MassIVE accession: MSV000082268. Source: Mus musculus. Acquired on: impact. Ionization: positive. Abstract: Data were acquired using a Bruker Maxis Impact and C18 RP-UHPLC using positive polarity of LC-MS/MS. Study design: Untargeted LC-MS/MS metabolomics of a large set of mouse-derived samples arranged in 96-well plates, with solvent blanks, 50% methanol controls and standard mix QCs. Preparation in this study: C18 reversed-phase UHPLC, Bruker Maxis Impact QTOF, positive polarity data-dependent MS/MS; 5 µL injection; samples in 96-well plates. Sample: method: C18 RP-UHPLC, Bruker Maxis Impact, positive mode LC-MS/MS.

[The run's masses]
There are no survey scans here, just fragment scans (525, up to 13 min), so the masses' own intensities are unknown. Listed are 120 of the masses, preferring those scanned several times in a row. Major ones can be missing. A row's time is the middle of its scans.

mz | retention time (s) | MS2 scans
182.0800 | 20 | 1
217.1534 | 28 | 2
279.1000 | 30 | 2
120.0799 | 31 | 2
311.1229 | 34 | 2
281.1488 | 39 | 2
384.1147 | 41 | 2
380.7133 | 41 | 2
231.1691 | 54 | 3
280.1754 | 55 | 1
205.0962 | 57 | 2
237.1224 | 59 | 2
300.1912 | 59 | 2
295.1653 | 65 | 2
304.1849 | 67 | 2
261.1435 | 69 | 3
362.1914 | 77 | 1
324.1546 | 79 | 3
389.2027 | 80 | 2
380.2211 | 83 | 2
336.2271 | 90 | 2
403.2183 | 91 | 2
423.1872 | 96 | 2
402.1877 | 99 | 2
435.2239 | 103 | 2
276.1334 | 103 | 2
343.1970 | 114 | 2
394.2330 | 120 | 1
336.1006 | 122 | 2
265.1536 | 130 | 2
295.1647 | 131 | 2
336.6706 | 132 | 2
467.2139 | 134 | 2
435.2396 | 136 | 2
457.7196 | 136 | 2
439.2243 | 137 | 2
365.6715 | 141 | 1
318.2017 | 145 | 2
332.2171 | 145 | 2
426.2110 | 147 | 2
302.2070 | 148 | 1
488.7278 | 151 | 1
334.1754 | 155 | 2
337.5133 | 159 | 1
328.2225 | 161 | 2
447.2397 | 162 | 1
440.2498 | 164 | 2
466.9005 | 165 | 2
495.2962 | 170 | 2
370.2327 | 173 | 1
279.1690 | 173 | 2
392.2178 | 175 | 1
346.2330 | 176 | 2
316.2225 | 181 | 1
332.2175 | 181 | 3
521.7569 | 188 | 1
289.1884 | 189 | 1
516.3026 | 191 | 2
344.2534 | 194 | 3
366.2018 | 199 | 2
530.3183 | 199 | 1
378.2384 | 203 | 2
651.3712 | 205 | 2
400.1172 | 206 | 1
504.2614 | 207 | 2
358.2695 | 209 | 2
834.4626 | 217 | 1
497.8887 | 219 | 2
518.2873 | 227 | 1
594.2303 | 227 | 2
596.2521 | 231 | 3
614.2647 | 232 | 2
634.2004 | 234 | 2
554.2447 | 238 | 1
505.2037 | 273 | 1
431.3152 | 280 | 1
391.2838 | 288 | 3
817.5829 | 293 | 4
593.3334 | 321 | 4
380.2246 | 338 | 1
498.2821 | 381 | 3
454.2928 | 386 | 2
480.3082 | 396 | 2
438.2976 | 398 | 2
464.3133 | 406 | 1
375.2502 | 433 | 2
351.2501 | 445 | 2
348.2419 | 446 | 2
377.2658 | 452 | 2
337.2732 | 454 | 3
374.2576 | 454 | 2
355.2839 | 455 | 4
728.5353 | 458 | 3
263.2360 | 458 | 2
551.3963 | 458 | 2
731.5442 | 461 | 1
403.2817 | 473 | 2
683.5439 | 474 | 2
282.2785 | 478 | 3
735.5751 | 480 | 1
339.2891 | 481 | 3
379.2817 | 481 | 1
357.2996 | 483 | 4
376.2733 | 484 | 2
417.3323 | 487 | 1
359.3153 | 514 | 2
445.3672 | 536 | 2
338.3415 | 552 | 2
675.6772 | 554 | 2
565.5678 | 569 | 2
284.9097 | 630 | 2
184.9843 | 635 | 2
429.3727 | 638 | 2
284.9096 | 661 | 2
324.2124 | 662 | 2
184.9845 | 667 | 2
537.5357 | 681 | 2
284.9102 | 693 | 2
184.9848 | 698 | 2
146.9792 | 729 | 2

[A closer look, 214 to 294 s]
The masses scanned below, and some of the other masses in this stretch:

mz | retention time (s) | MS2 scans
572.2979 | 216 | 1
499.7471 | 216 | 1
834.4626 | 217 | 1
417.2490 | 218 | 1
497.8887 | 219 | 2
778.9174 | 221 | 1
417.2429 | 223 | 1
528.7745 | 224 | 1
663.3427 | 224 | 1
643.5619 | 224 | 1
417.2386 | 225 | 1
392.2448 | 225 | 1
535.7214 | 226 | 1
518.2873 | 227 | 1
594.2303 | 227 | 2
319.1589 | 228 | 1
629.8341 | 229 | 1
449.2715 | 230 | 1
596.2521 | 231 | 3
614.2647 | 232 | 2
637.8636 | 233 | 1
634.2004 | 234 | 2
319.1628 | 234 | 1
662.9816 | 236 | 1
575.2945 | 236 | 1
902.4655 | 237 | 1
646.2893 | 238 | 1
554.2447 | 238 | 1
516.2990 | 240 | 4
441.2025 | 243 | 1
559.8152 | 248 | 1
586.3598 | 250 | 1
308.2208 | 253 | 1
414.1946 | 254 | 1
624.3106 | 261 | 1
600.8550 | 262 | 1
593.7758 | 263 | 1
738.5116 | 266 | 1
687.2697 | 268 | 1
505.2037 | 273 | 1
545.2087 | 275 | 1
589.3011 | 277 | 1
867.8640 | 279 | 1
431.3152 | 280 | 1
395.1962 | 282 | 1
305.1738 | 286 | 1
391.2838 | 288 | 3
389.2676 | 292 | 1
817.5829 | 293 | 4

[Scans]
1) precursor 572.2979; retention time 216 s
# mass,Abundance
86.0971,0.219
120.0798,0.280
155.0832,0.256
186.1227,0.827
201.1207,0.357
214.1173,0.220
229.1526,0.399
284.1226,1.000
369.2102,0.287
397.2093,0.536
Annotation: Unassigned.

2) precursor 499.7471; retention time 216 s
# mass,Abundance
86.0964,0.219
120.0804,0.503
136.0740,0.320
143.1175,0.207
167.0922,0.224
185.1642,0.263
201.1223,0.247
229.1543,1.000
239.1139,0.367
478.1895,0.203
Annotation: Fragments with one fitting formula: 143.1175 C7H15N2O+, 86.0964 C5H12N+.

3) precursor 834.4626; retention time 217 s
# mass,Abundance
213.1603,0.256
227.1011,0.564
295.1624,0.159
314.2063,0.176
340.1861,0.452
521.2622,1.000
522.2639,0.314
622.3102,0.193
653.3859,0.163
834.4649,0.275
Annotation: Tentative composition C40H64N7O12+.
Assigned peaks: 227.1011 C10H15N2O4+ | 295.1624 C15H23N2O4+ | 521.2622 C30H37N2O6+ | 834.4649 C40H64N7O12+ (precursor)

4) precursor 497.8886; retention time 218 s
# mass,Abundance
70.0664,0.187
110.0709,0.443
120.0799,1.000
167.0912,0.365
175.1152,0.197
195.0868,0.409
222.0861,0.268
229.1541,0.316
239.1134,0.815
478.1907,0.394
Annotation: Unassigned.

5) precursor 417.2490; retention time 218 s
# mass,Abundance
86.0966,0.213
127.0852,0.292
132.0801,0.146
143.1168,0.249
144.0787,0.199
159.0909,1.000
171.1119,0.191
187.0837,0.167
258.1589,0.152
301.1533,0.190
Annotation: Ion C22H33N4O4+, likely [M+H]+ of C22H32N4O4; structure open.
Assigned peaks: 86.0966 C5H12N+ | 127.0852 C6H11N2O+ | 132.0801 C9H10N+ | 143.1168 C7H15N2O+ | 159.0909 C10H11N2+ | 171.1119 C8H15N2O2+ | 258.1589 C15H20N3O+ (C7H13NO3 lost) | 301.1533 C17H21N2O3+ (C5H12N2O lost)
Candidates for C22H32N4O4 [M+H]+, with the chance of each: CC(C)CC(NC(=O)C(Cc1c[nH]c2ccccc12)NC(=O)C(N)C(C)C)C(=O)O, p=0.08 | CCC(C)C(NC(=O)C(Cc1c[nH]c2ccccc12)NC(=O)C(N)C(C)C)C(=O)O, p=0.05 | something else, p=0.87

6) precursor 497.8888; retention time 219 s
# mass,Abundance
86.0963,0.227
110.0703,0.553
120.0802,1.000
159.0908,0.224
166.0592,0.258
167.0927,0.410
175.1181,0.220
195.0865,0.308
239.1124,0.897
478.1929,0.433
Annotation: Fragments with one fitting formula: 159.0908 C10H11N2+, 110.0703 C5H8N3+, 86.0963 C5H12N+.

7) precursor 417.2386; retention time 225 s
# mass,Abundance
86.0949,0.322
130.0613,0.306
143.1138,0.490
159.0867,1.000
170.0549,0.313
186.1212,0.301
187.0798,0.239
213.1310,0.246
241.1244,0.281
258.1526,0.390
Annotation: Fragments with one fitting formula: 86.0949 C5H12N+.

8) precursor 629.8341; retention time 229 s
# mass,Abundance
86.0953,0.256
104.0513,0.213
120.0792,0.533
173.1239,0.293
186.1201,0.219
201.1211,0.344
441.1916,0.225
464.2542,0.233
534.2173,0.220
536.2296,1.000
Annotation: Fragments with one fitting formula: 86.0953 C5H12N+.

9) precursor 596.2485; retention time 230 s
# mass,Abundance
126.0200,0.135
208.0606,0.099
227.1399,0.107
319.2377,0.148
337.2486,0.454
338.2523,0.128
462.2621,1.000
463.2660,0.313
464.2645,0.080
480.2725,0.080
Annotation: Tentative composition C26H44NO10S2+. The selected precursor is its M+2 isotope peak.

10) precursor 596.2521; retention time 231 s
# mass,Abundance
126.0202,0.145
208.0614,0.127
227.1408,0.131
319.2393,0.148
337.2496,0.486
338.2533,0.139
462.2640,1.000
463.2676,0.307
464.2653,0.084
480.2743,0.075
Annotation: Tentatively 3-Sulfocholyltaurine, CC(CCC(=O)NCCS(=O)(=O)O)C1CCC2C3C(O)CC4CC(OS(=O)(=O)O)CCC4(C)C3CC(O)C12C or a related isomer (C26H45NO10S2, [M+H]+). Likely class: Steroids and steroid derivatives.
Assigned peaks: 126.0202 C2H8NO3S+ | 208.0614 C7H14NO4S+ | 227.1408 C16H19O+ | 319.2393 C24H31+ | 337.2496 C24H33O+ | 462.2640 C22H40NO9+ (C4H6OS2 lost) | 464.2653 C22H42NO7S+ (C4H4O3S lost) | 480.2743 C22H42NO10+ (C4H4S2 lost)
Candidates for C26H45NO10S2 [M+H]+, with the chance of each: 3-Sulfocholyltaurine, CC(CCC(=O)NCCS(=O)(=O)O)C1CCC2C3C(O)CC4CC(OS(=O)(=O)O)CCC4(C)C3CC(O)C12C, p=0.40 | CC(CCC(=O)NCCS(=O)(=O)O)C1CCC2C3C(OS(=O)(=O)O)CC4CC(O)CCC4(C)C3CC(O)C12C, p=0.13 | CC(CCC(=O)NCCS(=O)(=O)O)C1CCC2C3C(OS(=O)(=O)O)C(O)C4CC(O)CCC4(C)C3CCC12C, p=0.06 | something else, p=0.41

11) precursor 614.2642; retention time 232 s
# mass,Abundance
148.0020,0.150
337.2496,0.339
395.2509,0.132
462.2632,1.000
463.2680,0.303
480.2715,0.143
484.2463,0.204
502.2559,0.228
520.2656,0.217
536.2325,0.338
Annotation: Tentative composition C26H48NO11S2+. This ion alone may not settle the call.
Assigned peaks: 337.2496 C24H33O+ | 502.2559 C25H42O8S+• | 520.2656 C25H44O9S+• | 536.2325 C24H42NO8S2+ (C2H6O3 lost)

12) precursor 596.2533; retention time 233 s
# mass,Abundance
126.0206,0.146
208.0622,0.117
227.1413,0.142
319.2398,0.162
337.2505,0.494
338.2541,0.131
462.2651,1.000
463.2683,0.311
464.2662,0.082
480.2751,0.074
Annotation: Tentatively 3-Sulfocholyltaurine, CC(CCC(=O)NCCS(=O)(=O)O)C1CCC2C3C(O)CC4CC(OS(=O)(=O)O)CCC4(C)C3CC(O)C12C or a related isomer (C26H45NO10S2, [M+H]+).
Assigned peaks: 126.0206 C2H8NO3S+ | 208.0622 C7H14NO4S+ | 227.1413 C16H19O+ | 319.2398 C24H31+ | 337.2505 C24H33O+ | 464.2662 C22H42NO7S+ (C4H4O3S lost)
Candidates for C26H45NO10S2 [M+H]+, with the chance of each: 3-Sulfocholyltaurine, CC(CCC(=O)NCCS(=O)(=O)O)C1CCC2C3C(O)CC4CC(OS(=O)(=O)O)CCC4(C)C3CC(O)C12C, p=0.40 | CC(CCC(=O)NCCS(=O)(=O)O)C1CCC2C3C(OS(=O)(=O)O)CC4CC(O)CCC4(C)C3CC(O)C12C, p=0.13 | CC(CCC(=O)NCCS(=O)(=O)O)C1CCC2C3C(OS(=O)(=O)O)C(O)C4CC(O)CCC4(C)C3CCC12C, p=0.06 | something else, p=0.41

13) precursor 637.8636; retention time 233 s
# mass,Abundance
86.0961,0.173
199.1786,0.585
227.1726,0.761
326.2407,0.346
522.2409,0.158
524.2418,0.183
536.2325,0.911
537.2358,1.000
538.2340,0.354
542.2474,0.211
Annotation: Fragments with one fitting formula: 86.0961 C5H12N+.

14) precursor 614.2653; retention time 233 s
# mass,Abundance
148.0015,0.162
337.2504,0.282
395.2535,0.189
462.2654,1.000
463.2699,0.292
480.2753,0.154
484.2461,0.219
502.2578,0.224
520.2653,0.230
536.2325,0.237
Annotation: Tentative composition C26H48NO11S2+. This ion alone may not settle the call.
Assigned peaks: 337.2504 C24H33O+ | 484.2461 C25H40O7S+• | 520.2653 C25H44O9S+• | 536.2325 C24H42NO8S2+ (C2H6O3 lost)

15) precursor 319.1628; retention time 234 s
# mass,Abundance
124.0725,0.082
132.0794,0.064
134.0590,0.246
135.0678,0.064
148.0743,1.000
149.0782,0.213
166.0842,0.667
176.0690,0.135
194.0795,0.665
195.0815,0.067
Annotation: Ion C17H23N2O4+, likely [M+H]+ of C17H22N2O4; structure open.
Assigned peaks: 132.0794 C9H10N+ (C8H13NO4 lost) | 134.0590 C8H8NO+ (C9H15NO3 lost) | 148.0743 C9H10NO+ (C8H13NO3 lost) | 176.0690 C10H10NO2+ (C7H13NO2 lost) | 194.0795 C10H12NO3+ (C7H11NO lost)

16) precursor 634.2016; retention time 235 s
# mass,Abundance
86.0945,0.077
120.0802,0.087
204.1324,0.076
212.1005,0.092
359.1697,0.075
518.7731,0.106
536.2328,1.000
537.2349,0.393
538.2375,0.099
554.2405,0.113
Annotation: Losses from the precursor: SO3 to 554.2405.

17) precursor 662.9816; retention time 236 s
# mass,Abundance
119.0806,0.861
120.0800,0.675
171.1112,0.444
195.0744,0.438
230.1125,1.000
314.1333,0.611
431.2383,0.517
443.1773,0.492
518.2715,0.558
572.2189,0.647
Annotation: Fragments with one fitting formula: 119.0806 C4H11N2O2+.

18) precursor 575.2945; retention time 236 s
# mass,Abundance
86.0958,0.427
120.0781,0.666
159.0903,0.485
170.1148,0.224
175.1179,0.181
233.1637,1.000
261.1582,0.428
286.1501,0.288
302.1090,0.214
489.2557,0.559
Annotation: Fragments with one fitting formula: 159.0903 C10H11N2+, 86.0958 C5H12N+.

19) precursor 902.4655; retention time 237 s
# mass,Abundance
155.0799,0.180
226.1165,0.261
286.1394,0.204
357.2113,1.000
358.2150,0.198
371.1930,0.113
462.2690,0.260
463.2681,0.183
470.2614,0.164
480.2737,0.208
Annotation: No annotation.

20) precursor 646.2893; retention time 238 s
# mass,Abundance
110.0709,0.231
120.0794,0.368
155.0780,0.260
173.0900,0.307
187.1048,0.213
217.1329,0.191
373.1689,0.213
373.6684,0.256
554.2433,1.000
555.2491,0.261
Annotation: Unknown.

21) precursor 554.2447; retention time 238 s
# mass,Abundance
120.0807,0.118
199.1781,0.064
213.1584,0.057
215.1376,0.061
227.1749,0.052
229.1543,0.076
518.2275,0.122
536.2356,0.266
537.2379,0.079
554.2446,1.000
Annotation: No confident match or formula.

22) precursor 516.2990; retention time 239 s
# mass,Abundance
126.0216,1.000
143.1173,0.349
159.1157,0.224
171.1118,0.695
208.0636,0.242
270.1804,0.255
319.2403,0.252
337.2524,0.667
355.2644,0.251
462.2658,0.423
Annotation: [M+H]+ of C26H45NO7S; probably taurohyocholic acid, CC(CCC(=O)NCCS(=O)(=O)O)C1CCC2C3C(O)C(O)C4CC(O)CCC4(C)C3CCC12C or a near isomer. Likely class: Steroids and steroid derivatives.
Assigned peaks: 126.0216 C2H8NO3S+ | 159.1157 C12H15+ | 208.0636 C7H14NO4S+ | 319.2403 C24H31+ | 355.2644 C21H39O2S+ (C5H7NO5 lost) | 462.2658 C26H40NO4S+ (3 H2O lost)
Candidates for C26H45NO7S [M+H]+, with the chance of each: taurohyocholic acid, CC(CCC(=O)NCCS(=O)(=O)O)C1CCC2C3C(O)C(O)C4CC(O)CCC4(C)C3CCC12C, p=0.16 | CC(CCC(=O)NCCS(=O)(=O)O)C1CCC2C3(O)CCC4CC(O)CCC4(C)C3CC(O)C12C, p=0.05 | something else, p=0.79

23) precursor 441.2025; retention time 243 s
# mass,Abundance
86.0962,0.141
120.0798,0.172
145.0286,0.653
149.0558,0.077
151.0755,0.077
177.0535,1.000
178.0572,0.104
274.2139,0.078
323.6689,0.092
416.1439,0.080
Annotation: [M+H]+ of C24H28N2O6, probably Diferuloyl putrescine, COc1cc(C=CC(=O)NCCCCNC(=O)C=Cc2ccc(O)c(OC)c2)ccc1O.
Assigned peaks: 86.0962 C5H12N+ | 145.0286 C9H5O2+ | 149.0558 C4H9N2O4+ | 151.0755 C9H11O2+ | 177.0535 C10H9O3+ feruloyl acylium
Candidates for C24H28N2O6 [M+H]+, with the chance of each: Diferuloyl putrescine, COc1cc(C=CC(=O)NCCCCNC(=O)C=Cc2ccc(O)c(OC)c2)ccc1O, p=0.80 | something else, p=0.20

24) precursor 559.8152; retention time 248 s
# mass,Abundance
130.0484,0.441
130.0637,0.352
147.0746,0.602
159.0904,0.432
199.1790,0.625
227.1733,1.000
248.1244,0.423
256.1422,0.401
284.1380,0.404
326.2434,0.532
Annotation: Fragments with one fitting formula: 159.0904 C10H11N2+, 147.0746 C5H11N2O3+, 130.0637 C9H8N+, 130.0484 C5H8NO3+.

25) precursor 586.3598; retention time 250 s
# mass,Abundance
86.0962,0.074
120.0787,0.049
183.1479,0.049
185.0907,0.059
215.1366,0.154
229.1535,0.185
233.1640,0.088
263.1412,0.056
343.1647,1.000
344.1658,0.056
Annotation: Ion C31H48N5O6+, likely [M+H]+ of C31H47N5O6; structure open. A better scan would help confirm this.
Assigned peaks: 86.0962 C5H12N+ | 183.1479 C10H19N2O+ | 185.0907 C8H13N2O3+ | 229.1535 C11H21N2O3+ | 233.1640 C14H21N2O+ | 263.1412 C19H19O+ | 343.1647 C19H23N2O4+

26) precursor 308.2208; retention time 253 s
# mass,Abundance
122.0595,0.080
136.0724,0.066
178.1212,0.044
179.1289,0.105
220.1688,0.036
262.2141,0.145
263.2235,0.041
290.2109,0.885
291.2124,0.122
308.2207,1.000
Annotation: Ion C18H30NO3+, likely [M+H]+ of C18H29NO3; structure open.
Assigned peaks: 122.0595 C7H8NO+ (C11H22O2 lost) | 178.1212 C11H16NO+ (C7H14O2 lost) | 179.1289 C11H17NO+• | 220.1688 C14H22NO+ (C4H8O2 lost) | 262.2141 C17H28NO+ (CH2O2 lost) | 290.2109 C18H28NO2+ (H2O lost) | 308.2207 C18H30NO3+ (precursor)
Candidates for C18H29NO3 [M+H]+, with the chance of each: 1-hydroxy-12-(5-hydroxy-6-methylpyridin-2-yl)dodecan-6-one, Cc1nc(CCCCCCC(=O)CCCCCO)ccc1O, p=0.06 | 12-(4-hydroxyanilino)dodecanoic acid, O=C(O)CCCCCCCCCCCNc1ccc(O)cc1, p=0.04 | O=C(O)CC1(CN2CC3(CCCCC3)CC2=O)CCCCC1, p=0.03 | something else, p=0.87

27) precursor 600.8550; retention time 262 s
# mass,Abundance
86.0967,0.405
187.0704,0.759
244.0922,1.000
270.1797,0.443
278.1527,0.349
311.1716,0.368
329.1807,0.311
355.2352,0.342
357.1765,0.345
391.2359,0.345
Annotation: Fragments with one fitting formula: 86.0967 C5H12N+.

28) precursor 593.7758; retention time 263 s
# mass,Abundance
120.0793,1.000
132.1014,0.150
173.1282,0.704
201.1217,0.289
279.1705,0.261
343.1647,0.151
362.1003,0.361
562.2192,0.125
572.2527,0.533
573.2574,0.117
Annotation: Fragments with one fitting formula: 132.1014 C6H14NO2+.

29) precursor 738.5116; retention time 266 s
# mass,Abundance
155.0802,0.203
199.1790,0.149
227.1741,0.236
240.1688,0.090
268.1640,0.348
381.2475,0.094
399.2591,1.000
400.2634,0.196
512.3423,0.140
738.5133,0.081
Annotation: Ion C37H68N7O8+, likely [M+H]+ of C37H67N7O8; structure open. Likely class: Carboxylic acids and derivatives.
Assigned peaks: 155.0802 C7H11N2O2+ | 199.1790 C11H23N2O+ | 227.1741 C12H23N2O2+ | 240.1688 C12H22N3O2+ | 268.1640 C13H22N3O3+ | 399.2591 C19H35N4O5+ | 512.3423 C25H46N5O6+ | 738.5133 C37H68N7O8+ (precursor)

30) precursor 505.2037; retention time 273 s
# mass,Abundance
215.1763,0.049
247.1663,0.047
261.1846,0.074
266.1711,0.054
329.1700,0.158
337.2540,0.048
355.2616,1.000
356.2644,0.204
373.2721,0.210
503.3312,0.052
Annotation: Composition C24H34NaO10+; not identified further. A better scan would help confirm this. Much of the strong signal is not assigned to this ion.

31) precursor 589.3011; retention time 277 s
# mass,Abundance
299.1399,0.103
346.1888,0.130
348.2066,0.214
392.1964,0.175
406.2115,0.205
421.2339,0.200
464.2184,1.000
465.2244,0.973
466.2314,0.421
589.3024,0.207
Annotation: Ion C33H41N4O6+, likely [M+H]+ of C33H40N4O6; structure open. Likely class: Tetrapyrroles and derivatives.
Assigned peaks: 346.1888 C22H24N3O+ | 465.2244 C28H33O6+ (C5H8N4 lost) | 466.2314 C26H32N3O5+ (C7H9NO lost) | 589.3024 C33H41N4O6+ (precursor)
Candidates for C33H40N4O6 [M+H]+, with the chance of each: CC=C1C(=CC2=NC(=Cc3[nH]c(CC4NC(=O)C(CC)=C4C)c(C)c3CCC(=O)O)C(CCC(=O)O)=C2C)NC(=O)C1C (in silico), p=0.13 | something else, p=0.87

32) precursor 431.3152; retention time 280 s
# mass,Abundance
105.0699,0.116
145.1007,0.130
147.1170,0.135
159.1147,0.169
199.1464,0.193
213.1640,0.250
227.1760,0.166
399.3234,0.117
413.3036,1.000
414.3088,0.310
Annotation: Ion C27H43O4+, likely [M+H-2H2O]+ of C27H46O6; structure open. Likely class: Steroids and steroid derivatives.
Assigned peaks: 105.0699 C8H9+ | 145.1007 C11H13+ | 147.1170 C11H15+ | 199.1464 C15H19+ | 413.3036 C27H41O3+ (H2O lost)
Candidates, with the chance of each: CC(CCCC(C)(O)C(=O)O)C1CCC2C3C(O)CC4CC(O)CCC4(C)C3CC(O)C12C as [M+H-2H2O]+, p=0.08 | CC(=CCCC(C)C1CCC2C3C(O)CC4CC(O)CCC4(C)C3CC(O)C12C)C(=O)O as [M+H-H2O]+, p=0.04 | CC(CCC(O)C(C)C(=O)O)C1CCC2C3C(O)CC4CC(O)CCC4(C)C3CC(O)C12C as [M+H-2H2O]+, p=0.03 | something else, p=0.85

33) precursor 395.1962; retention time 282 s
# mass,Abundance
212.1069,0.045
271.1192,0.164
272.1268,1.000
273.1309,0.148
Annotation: Tentative composition C23H27N2O4+.
Assigned peaks: 212.1069 C14H14NO+ (C9H13NO3 lost) | 271.1192 C16H17NO3+• | 272.1268 C16H18NO3+ (C7H9NO lost)

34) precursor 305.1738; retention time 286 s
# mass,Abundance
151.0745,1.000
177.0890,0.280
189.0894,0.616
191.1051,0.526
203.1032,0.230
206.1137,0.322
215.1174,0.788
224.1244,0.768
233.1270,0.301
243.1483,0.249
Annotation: Composition C18H25O4+; not identified further. A better scan would help confirm this. Much of the strong signal is not assigned to this ion.

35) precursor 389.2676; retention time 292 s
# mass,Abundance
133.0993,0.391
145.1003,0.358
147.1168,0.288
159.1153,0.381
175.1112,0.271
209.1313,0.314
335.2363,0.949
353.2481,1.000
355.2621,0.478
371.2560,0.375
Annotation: Composition C24H37O4+; not identified further. Likely class: Steroids and steroid derivatives.
Assigned peaks: 145.1003 C11H13+ | 147.1168 C11H15+ | 159.1153 C12H15+ | 175.1112 C12H15O+ | 209.1313 C16H17+ | 335.2363 C24H31O+ (3 H2O lost) | 371.2560 C24H35O3+ (H2O lost)
Candidates, with the chance of each: CC(CCC(=O)O)C1CCC2C3C(=O)C(O)C4CC(O)CCC4(C)C3CCC12C as [M+H-H2O]+, p=0.09 | 7-Ketodeoxycholic acid, CC(CCC(=O)O)C1CCC2C3C(=O)CC4CC(O)CCC4(C)C3CC(O)C12C as [M+H-H2O]+, p=0.06 | CC(CCC(=O)O)C1CCC2C3C(=O)CC4CC(O)CCC4(C)C3C(O)CC12C as [M+H-H2O]+, p=0.05 | 3,7-Diketocholanic acid, CC(CCC(=O)O)C1CCC2C3C(=O)CC4CC(=O)CCC4(C)C3CCC12C as [M+H]+, p=0.04 | 3,12-Diketocholanic acid, CC(CCC(=O)O)C1CCC2C3CCC4CC(=O)CCC4(C)C3CC(=O)C12C as [M+H]+, p=0.03 | something else, p=0.73

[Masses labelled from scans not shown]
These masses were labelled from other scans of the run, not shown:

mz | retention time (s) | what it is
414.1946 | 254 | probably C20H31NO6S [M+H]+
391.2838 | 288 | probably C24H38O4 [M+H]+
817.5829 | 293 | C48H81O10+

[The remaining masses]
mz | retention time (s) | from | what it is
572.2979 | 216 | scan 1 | unknown
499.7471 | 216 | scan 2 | unknown
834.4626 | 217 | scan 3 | tentatively C40H64N7O12+
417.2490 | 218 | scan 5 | probably C22H32N4O4 [M+H]+
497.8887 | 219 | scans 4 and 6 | unknown
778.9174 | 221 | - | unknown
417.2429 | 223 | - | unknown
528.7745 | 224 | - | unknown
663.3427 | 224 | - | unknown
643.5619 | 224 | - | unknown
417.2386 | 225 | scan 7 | unknown
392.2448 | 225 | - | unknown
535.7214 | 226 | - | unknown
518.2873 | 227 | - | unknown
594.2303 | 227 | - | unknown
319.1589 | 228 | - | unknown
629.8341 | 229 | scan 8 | unknown
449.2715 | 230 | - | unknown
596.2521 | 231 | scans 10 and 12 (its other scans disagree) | tentatively 3-Sulfocholyltaurine or an isomer, C26H45NO10S2 [M+H]+
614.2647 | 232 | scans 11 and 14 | tentatively C26H48NO11S2+
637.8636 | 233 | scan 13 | unknown
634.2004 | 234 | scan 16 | unknown
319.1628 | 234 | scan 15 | probably C17H22N2O4 [M+H]+
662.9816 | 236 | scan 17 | unknown
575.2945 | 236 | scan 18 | unknown
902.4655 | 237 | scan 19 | unknown
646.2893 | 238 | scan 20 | unknown
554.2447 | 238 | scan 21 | unknown
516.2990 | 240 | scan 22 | likely taurohyocholic acid or an isomer, C26H45NO7S [M+H]+
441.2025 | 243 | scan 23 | likely Diferuloyl putrescine, C24H28N2O6 [M+H]+
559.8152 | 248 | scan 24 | unknown
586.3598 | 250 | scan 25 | probably C31H47N5O6 [M+H]+
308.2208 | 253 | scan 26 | probably C18H29NO3 [M+H]+
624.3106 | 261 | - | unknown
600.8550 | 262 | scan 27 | unknown
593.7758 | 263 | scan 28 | unknown
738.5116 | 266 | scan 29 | probably C37H67N7O8 [M+H]+
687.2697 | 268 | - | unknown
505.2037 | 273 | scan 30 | probably C24H34NaO10+ (the spectrum may be mixed)
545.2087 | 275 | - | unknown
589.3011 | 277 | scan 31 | probably C33H40N4O6 [M+H]+
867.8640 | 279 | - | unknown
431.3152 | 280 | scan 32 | probably C27H46O6 [M+H-2H2O]+
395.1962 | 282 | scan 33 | tentatively C23H27N2O4+
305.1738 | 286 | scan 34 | probably C18H25O4+ (the spectrum may be mixed)
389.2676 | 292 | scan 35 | C24H37O4+